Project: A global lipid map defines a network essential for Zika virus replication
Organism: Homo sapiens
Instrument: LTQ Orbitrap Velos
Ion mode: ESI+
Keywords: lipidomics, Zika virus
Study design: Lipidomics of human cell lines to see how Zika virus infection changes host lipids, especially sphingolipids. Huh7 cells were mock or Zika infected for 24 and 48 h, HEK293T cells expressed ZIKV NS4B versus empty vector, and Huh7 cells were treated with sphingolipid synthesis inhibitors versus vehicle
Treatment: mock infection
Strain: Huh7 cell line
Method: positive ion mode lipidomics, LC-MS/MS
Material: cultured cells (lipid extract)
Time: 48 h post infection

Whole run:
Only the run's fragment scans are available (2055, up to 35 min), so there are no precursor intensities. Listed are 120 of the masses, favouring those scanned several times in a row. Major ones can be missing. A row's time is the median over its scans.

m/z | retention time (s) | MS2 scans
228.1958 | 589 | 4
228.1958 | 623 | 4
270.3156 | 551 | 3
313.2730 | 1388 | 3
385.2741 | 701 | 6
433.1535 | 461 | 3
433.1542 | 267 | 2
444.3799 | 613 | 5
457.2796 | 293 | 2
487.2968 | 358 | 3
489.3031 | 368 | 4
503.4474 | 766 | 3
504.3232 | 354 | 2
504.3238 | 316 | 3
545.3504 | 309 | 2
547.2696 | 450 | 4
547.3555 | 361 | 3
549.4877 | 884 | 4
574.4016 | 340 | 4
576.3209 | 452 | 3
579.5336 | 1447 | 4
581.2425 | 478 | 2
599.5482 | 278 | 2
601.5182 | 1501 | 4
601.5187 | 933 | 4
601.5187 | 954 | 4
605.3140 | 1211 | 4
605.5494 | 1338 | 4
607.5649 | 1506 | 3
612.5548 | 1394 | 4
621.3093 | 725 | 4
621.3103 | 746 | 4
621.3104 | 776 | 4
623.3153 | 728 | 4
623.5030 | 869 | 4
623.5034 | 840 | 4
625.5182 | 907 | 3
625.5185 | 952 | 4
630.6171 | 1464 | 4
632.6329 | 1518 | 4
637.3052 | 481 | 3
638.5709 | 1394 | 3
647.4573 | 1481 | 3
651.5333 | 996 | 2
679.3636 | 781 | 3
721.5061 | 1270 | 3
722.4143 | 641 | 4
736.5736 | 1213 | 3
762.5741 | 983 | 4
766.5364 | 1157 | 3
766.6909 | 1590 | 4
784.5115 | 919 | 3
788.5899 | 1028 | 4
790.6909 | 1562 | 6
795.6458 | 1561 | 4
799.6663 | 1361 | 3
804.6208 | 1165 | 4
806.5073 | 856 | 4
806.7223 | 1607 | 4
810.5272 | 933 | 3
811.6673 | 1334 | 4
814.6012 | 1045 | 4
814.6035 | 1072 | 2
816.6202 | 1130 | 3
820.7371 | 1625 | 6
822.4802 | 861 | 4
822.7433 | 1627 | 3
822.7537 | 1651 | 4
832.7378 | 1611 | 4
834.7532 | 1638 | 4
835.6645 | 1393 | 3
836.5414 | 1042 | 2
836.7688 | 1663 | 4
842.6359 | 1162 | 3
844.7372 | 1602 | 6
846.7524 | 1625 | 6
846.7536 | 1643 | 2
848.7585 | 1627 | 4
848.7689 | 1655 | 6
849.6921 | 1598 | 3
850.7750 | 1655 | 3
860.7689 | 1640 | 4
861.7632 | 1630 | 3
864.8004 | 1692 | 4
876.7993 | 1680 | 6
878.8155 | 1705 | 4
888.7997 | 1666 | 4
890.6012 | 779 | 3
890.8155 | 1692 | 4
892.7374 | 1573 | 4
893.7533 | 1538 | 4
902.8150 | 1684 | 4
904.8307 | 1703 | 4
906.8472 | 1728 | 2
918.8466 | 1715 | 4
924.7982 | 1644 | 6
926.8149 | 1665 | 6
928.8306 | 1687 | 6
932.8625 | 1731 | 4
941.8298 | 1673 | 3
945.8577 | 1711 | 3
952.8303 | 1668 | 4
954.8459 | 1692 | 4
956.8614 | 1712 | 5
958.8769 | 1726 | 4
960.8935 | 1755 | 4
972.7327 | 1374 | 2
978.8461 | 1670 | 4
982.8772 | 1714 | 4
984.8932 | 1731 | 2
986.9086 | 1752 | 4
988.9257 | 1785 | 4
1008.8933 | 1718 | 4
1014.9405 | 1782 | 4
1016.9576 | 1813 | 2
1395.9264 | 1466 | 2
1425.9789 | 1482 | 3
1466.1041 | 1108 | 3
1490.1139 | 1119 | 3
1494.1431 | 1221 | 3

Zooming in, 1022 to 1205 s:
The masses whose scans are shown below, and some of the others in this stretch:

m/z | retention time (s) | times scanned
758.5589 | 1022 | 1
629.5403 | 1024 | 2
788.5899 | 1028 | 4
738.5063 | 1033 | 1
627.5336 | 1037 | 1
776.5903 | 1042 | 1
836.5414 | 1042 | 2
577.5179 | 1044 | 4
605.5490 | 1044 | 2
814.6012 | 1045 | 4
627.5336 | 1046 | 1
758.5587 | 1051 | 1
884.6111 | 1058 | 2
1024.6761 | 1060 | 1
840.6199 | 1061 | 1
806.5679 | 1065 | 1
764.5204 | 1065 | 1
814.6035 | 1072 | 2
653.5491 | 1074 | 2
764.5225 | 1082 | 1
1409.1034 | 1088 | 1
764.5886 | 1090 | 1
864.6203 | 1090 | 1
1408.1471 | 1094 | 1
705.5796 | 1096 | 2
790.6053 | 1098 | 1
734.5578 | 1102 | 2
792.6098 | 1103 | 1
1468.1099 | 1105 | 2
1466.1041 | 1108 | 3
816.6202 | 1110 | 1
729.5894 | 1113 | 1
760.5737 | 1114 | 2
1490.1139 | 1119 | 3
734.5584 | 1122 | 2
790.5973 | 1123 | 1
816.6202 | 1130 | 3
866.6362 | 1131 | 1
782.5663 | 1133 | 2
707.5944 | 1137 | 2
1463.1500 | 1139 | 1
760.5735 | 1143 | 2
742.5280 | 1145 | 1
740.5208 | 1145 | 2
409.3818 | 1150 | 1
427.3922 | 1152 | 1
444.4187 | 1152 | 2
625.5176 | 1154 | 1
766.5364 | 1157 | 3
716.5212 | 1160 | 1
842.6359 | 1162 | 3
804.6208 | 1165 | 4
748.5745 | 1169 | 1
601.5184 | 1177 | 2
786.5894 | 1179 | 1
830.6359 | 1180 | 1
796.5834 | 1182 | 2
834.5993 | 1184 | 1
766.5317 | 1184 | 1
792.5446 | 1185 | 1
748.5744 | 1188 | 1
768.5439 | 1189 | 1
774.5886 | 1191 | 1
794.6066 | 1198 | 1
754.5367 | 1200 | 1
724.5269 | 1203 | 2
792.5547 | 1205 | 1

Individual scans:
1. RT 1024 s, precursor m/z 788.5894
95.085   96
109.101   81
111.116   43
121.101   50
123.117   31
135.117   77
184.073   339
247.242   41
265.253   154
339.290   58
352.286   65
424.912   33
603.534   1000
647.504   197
Fragments with one fitting formula: 135.117 C10H15+, 109.101 C8H13+, 95.085 C7H11+. No confident formula. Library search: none.

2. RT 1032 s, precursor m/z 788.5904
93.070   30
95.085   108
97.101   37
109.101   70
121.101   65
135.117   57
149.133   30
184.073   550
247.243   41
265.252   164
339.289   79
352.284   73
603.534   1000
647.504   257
Fragments with one fitting formula: 135.117 C10H15+, 121.101 C9H13+, 109.101 C8H13+, 95.085 C7H11+. No confident formula. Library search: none.

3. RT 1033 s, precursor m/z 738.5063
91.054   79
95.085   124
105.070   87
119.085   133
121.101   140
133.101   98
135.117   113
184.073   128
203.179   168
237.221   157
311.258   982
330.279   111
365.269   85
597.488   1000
Composition C41H73NO8P+; not identified further. Likely class: Glycerophospholipids.
Fragment ions: 91.054 C7H7+; 95.085 C7H11+; 105.070 C8H9+; 119.085 C9H11+; 121.101 C9H13+; 133.101 C10H13+; 135.117 C10H15+; 184.073 C5H15NO4P+; 203.179 C15H23+; 237.221 C16H29O+; 311.258 C19H35O3+; 330.279 C22H36NO+; 365.269 C22H37O4+; 597.488 C39H65O4+ (C2H8NO4P lost)

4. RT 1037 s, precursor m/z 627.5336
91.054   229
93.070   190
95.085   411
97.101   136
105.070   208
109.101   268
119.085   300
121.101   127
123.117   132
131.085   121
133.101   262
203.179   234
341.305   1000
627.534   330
Ion formula probably C41H71O4+.
Fragment ions: 91.054 C7H7+; 93.070 C7H9+; 95.085 C7H11+; 97.101 C7H13+; 105.070 C8H9+; 109.101 C8H13+; 119.085 C9H11+; 121.101 C9H13+; 123.117 C9H15+; 131.085 C10H11+; 133.101 C10H13+; 203.179 C15H23+; 341.305 C21H41O3+; 627.534 precursor

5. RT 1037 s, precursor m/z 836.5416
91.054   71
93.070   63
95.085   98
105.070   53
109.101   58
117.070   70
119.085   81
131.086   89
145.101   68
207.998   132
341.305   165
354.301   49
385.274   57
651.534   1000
phosphatidylserine; PS 40:6; C46H78NO10P; [M+H]+. Sum composition; the individual chains are not resolved.
Fragment ions: 91.054 C7H7+; 93.070 C7H9+; 95.085 C7H11+; 105.070 C8H9+; 109.101 C8H13+; 117.070 C9H9+; 119.085 C9H11+; 131.086 C10H11+; 145.101 C11H13+; 341.305 C21H41O3+; 354.301 C21H40NO3+; 385.274 C25H37O3+

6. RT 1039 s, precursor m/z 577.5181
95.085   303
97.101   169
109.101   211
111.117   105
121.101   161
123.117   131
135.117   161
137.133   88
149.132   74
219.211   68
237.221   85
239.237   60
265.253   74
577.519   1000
Composition C37H69O4+; not identified further. Likely class: Glycerolipids.
Fragment ions: 95.085 C7H11+; 97.101 C7H13+; 109.101 C8H13+; 111.117 C8H15+; 121.101 C9H13+; 123.117 C9H15+; 135.117 C10H15+; 137.133 C10H17+; 149.132 C11H17+; 219.211 C16H27+; 237.221 C16H29O+; 239.237 C16H31O+; 265.253 C18H33O+; 577.519 precursor

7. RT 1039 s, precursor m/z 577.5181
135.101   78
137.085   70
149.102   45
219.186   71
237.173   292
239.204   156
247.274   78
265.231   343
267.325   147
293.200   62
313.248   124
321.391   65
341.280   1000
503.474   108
Composition C37H69O4+; not identified further. A better scan would help confirm this. Some main peaks are unassigned, so the spectrum may be mixed.

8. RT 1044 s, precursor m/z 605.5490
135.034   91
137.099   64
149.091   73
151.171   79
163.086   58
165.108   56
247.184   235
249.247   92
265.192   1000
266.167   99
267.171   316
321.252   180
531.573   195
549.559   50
Composition C39H73O4+; not identified further. A better scan would help confirm this.

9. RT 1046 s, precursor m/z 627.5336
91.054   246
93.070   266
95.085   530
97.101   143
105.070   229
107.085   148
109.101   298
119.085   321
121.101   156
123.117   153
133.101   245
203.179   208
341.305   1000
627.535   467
Ion formula probably C41H71O4+.
Fragment ions: 91.054 C7H7+; 93.070 C7H9+; 95.085 C7H11+; 97.101 C7H13+; 105.070 C8H9+; 107.085 C8H11+; 109.101 C8H13+; 119.085 C9H11+; 121.101 C9H13+; 123.117 C9H15+; 133.101 C10H13+; 203.179 C15H23+; 341.305 C21H41O3+; 627.535 precursor

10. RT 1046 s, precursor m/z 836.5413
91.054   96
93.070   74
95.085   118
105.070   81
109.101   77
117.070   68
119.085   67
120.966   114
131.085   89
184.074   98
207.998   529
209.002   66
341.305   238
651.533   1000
Lipid: PS 40:6 (C46H78NO10P, [M+H]+). Sum composition; the individual chains are not resolved.
Fragment ions: 91.054 C7H7+; 93.070 C7H9+; 95.085 C7H11+; 105.070 C8H9+; 109.101 C8H13+; 117.070 C9H9+; 119.085 C9H11+; 131.085 C10H11+; 341.305 C21H41O3+

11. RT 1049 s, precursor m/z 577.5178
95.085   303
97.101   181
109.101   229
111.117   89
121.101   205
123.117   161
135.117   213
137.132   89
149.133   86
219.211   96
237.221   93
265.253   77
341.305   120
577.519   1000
Composition C37H69O4+; not identified further. Likely class: Glycerolipids.
Fragment ions: 95.085 C7H11+; 97.101 C7H13+; 109.101 C8H13+; 111.117 C8H15+; 121.101 C9H13+; 123.117 C9H15+; 135.117 C10H15+; 137.132 C10H17+; 149.133 C11H17+; 219.211 C16H27+; 237.221 C16H29O+; 265.253 C18H33O+; 341.305 C21H41O3+; 577.519 precursor

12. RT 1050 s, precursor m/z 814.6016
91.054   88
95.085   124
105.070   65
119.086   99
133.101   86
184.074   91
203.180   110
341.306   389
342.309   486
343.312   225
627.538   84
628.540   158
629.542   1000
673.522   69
Fragments with one fitting formula: 133.101 C10H13+, 119.086 C9H11+, 105.070 C8H9+, 95.085 C7H11+, 91.054 C7H7+. No confident formula. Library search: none.

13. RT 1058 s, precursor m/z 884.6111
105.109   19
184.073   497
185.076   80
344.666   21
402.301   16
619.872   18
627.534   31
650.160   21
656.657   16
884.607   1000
Fragments are those of a phosphatidylcholine. Mass fits PC 44:9, C52H86NO8P, as [M+H]+.
Fragment ions: 184.073 C5H15NO4P+; 627.534 C41H71O4+; 884.607 precursor

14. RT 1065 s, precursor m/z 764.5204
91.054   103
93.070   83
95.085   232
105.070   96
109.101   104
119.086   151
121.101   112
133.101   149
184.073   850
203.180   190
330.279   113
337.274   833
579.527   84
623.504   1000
Composition C43H75NO8P+; not identified further. Likely class: Glycerophospholipids.
Fragment ions: 91.054 C7H7+; 93.070 C7H9+; 95.085 C7H11+; 105.070 C8H9+; 109.101 C8H13+; 119.086 C9H11+; 121.101 C9H13+; 133.101 C10H13+; 184.073 C5H15NO4P+; 203.180 C15H23+; 330.279 C22H36NO+; 337.274 C21H37O3+; 623.504 C41H67O4+ (C2H8NO4P lost)

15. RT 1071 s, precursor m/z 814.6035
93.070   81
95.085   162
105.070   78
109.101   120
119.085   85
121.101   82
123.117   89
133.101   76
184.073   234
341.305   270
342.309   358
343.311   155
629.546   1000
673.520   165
Fragments with one fitting formula: 133.101 C10H13+, 123.117 C9H15+, 121.101 C9H13+, 119.085 C9H11+, 109.101 C8H13+, 105.070 C8H9+, 95.085 C7H11+, 93.070 C7H9+. No confident formula. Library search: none.

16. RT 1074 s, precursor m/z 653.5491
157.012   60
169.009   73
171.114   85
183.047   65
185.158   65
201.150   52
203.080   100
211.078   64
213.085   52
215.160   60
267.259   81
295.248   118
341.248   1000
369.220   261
Composition C43H73O4+; not identified further. Likely class: Glycerolipids. A better scan would help confirm this.
Fragment ions: 341.248 C23H33O2+

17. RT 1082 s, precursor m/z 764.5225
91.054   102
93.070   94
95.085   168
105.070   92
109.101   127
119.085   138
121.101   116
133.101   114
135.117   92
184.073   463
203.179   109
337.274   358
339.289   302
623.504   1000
Composition C43H75NO8P+; not identified further. Likely class: Glycerophospholipids.
Fragment ions: 91.054 C7H7+; 93.070 C7H9+; 95.085 C7H11+; 105.070 C8H9+; 109.101 C8H13+; 119.085 C9H11+; 121.101 C9H13+; 133.101 C10H13+; 135.117 C10H15+; 184.073 C5H15NO4P+; 203.179 C15H23+; 337.274 C21H37O3+; 339.289 C21H39O3+; 623.504 C41H67O4+ (C2H8NO4P lost)

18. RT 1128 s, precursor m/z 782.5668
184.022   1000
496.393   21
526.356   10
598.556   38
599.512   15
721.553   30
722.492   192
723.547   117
Ion formula probably C44H81NO8P+. A better scan would help confirm this.

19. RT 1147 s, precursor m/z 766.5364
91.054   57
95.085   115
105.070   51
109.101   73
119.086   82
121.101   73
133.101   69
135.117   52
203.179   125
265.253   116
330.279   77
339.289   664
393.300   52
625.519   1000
Lipid: PE 38:5 (C43H76NO8P, [M+H]+). Only the total of carbons and double bonds is known.
Fragment ions: 91.054 C7H7+; 95.085 C7H11+; 105.070 C8H9+; 109.101 C8H13+; 119.086 C9H11+; 121.101 C9H13+; 133.101 C10H13+; 135.117 C10H15+; 203.179 C15H23+; 265.253 C18H33O+; 330.279 C22H36NO+; 339.289 C21H39O3+; 393.300 C24H41O4+; 625.519 C41H69O4+ (C2H8NO4P lost)

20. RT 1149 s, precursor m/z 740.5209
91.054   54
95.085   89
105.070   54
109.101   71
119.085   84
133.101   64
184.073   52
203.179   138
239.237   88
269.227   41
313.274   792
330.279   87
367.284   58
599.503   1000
Composition C41H75NO8P+; not identified further. Likely class: Glycerophospholipids.
Fragment ions: 91.054 C7H7+; 95.085 C7H11+; 105.070 C8H9+; 109.101 C8H13+; 119.085 C9H11+; 133.101 C10H13+; 184.073 C5H15NO4P+; 203.179 C15H23+; 239.237 C16H31O+; 269.227 C20H29+; 313.274 C19H37O3+; 330.279 C22H36NO+; 367.284 C22H39O4+; 599.503 C39H67O4+ (C2H8NO4P lost)

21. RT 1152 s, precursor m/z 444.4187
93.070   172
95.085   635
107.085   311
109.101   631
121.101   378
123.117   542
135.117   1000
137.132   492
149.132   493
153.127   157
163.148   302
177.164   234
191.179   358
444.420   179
Composition C30H54NO+; not identified further.
Fragment ions: 93.070 C7H9+; 95.085 C7H11+; 107.085 C8H11+; 109.101 C8H13+; 121.101 C9H13+; 123.117 C9H15+; 135.117 C10H15+; 137.132 C10H17+; 149.132 C11H17+; 153.127 C10H17O+; 163.148 C12H19+; 177.164 C13H21+; 191.179 C14H23+; 444.420 precursor
Possible structures (probability): 2,3-Oxidosqualene, CC(C)=CCCC(C)=CCCC(C)=CCCC=C(C)CCC=C(C)CCC1OC1(C)C as [M+NH4]+: 0.26; CC(C)=CCCC(C)(O)C1CCC2(C)C1CCC1C3(C)CCC(N)C(C)(C)C3CCC12C as [M+H]+: 0.04; not listed: 0.70

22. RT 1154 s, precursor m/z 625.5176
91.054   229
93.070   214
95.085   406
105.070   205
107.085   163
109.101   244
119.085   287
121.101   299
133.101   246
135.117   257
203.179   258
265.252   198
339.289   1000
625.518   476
Composition C41H69O4+; not identified further. Likely class: Glycerolipids.
Fragment ions: 91.054 C7H7+; 93.070 C7H9+; 95.085 C7H11+; 105.070 C8H9+; 107.085 C8H11+; 109.101 C8H13+; 119.085 C9H11+; 121.101 C9H13+; 133.101 C10H13+; 135.117 C10H15+; 203.179 C15H23+; 265.252 C18H33O+; 339.289 C21H39O3+; 625.518 precursor

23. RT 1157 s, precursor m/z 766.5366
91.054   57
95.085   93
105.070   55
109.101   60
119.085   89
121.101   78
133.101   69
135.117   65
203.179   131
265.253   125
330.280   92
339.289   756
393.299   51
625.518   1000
PE 38:5, C43H76NO8P, [M+H]+; phosphatidylethanolamine by its class-specific fragments. Sum composition; the individual chains are not resolved.
Fragment ions: 91.054 C7H7+; 95.085 C7H11+; 105.070 C8H9+; 109.101 C8H13+; 119.085 C9H11+; 121.101 C9H13+; 133.101 C10H13+; 135.117 C10H15+; 203.179 C15H23+; 265.253 C18H33O+; 330.280 C22H36NO+; 339.289 C21H39O3+; 393.299 C24H41O4+; 625.518 C41H69O4+ (C2H8NO4P lost)

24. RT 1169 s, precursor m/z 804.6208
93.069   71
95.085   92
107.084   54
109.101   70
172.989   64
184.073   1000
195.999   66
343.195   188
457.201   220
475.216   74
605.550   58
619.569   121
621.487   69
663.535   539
Fragments with one fitting formula: 109.101 C8H13+, 95.085 C7H11+, 93.069 C7H9+. No confident formula. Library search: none.

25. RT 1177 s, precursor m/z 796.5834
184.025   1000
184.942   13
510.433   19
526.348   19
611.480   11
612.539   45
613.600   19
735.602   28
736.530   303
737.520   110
Ion formula probably C45H83NO8P+. A better scan would help confirm this.

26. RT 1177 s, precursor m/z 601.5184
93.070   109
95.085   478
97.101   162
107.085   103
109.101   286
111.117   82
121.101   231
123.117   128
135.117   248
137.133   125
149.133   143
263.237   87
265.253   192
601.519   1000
C39H69O4+; most likely C39H70O5 as [M+H-H2O]+. No structure assigned.
Fragment ions: 93.070 C7H9+; 95.085 C7H11+; 97.101 C7H13+; 107.085 C8H11+; 109.101 C8H13+; 111.117 C8H15+; 121.101 C9H13+; 123.117 C9H15+; 135.117 C10H15+; 137.133 C10H17+; 149.133 C11H17+; 263.237 C18H31O+; 265.253 C18H33O+; 601.519 precursor

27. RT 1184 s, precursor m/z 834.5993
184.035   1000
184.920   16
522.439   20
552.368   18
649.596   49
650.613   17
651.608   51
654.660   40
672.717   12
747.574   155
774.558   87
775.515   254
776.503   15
Ion formula probably C48H85NO8P+. A better scan would help confirm this.

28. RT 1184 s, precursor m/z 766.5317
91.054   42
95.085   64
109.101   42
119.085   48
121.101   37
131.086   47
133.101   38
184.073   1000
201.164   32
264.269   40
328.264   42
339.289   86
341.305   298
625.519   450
Composition C43H77NO8P+; not identified further. Likely class: Glycerophospholipids.
Fragment ions: 91.054 C7H7+; 95.085 C7H11+; 109.101 C8H13+; 119.085 C9H11+; 131.086 C10H11+; 184.073 C5H15NO4P+; 328.264 C22H34NO+; 339.289 C21H39O3+; 341.305 C21H41O3+; 625.519 C41H69O4+ (C2H8NO4P lost)

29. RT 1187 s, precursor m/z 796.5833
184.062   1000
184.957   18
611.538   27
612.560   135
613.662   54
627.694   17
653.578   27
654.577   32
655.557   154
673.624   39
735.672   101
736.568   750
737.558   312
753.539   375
Composition C45H83NO8P+; not identified further. A better scan would help confirm this.

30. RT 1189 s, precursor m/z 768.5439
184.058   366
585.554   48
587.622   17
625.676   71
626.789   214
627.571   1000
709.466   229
Probably PE 38:5, C43H76NO8P, as [M+H]+. What was isolated is the M+2 isotope of that ion.

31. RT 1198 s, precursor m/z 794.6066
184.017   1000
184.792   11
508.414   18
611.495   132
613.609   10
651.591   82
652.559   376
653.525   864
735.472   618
Ion formula probably C46H85NO7P+. Likely class: Glycerophospholipids. A better scan would help confirm this.
Fragment ions: 184.017 C7H7NO3P+; 653.525 C39H74O5P+ (C7H11NO2 lost)

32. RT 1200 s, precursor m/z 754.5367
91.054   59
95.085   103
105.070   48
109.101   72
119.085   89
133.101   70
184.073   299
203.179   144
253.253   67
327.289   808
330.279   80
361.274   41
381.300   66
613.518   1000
Composition C42H77NO8P+; not identified further. Likely class: Glycerophospholipids.
Fragment ions: 91.054 C7H7+; 95.085 C7H11+; 105.070 C8H9+; 109.101 C8H13+; 119.085 C9H11+; 133.101 C10H13+; 184.073 C5H15NO4P+; 203.179 C15H23+; 253.253 C17H33O+; 327.289 C20H39O3+; 330.279 C22H36NO+; 361.274 C23H37O3+; 381.300 C23H41O4+; 613.518 C40H69O4+ (C2H8NO4P lost)

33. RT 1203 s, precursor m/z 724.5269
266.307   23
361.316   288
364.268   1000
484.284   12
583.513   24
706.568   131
Composition C41H75NO7P+; not identified further. A better scan would help confirm this.

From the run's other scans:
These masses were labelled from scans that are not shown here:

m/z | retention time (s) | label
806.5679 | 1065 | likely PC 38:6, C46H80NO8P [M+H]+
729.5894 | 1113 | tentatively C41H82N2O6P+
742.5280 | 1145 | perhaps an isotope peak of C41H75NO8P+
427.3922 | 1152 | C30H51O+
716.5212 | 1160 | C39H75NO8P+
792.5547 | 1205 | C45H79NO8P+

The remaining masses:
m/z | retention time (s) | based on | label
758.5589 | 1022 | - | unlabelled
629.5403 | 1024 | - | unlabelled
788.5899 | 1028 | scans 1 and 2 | unlabelled
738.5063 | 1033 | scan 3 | C41H73NO8P+
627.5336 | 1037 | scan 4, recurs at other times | tentatively C41H71O4+ (perhaps background, or a peak's tail)
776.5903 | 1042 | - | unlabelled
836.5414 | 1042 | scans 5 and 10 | PS 40:6, C46H78NO10P [M+H]+
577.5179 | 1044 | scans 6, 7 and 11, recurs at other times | C37H69O4+ (perhaps background, or a peak's tail)
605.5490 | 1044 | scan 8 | probably C39H73O4+
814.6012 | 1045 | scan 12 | unlabelled
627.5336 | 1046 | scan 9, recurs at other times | tentatively C41H71O4+ (perhaps background, or a peak's tail)
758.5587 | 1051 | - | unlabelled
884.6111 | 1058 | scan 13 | PC 44:9, C52H86NO8P [M+H]+
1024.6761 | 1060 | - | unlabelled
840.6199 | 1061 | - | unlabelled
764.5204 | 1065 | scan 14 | C43H75NO8P+
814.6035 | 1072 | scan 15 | unlabelled
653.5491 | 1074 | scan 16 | probably C43H73O4+
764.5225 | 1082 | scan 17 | C43H75NO8P+
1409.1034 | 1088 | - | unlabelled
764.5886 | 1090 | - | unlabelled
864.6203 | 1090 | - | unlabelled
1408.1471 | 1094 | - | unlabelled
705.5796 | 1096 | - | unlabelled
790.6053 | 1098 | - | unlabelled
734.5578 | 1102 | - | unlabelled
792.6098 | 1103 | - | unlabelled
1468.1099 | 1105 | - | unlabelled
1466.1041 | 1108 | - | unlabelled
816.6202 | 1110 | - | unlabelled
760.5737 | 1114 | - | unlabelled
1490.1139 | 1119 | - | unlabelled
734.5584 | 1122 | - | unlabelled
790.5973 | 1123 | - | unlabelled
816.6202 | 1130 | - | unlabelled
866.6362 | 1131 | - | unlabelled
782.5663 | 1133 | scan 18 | tentatively C44H81NO8P+
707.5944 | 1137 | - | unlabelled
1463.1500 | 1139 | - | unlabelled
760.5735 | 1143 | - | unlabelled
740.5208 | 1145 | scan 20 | C41H75NO8P+
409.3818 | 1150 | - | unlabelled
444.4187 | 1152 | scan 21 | C30H54NO+
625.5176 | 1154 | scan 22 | C41H69O4+
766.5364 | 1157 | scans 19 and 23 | PE 38:5, C43H76NO8P [M+H]+
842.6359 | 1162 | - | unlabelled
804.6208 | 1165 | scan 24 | unlabelled
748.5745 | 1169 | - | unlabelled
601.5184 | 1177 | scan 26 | probably C39H70O5 [M+H-H2O]+
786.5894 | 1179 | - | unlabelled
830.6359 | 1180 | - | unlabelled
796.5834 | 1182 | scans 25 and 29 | tentatively C45H83NO8P+
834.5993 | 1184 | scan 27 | tentatively C48H85NO8P+
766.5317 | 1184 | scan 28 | C43H77NO8P+
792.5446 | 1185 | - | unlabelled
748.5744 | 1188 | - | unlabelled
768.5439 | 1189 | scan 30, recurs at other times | perhaps an isotope peak of C43H77NO8P+ (perhaps background, or a peak's tail)
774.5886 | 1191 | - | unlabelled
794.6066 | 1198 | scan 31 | tentatively C46H85NO7P+
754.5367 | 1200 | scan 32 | C42H77NO8P+
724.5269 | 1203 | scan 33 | probably C41H75NO7P+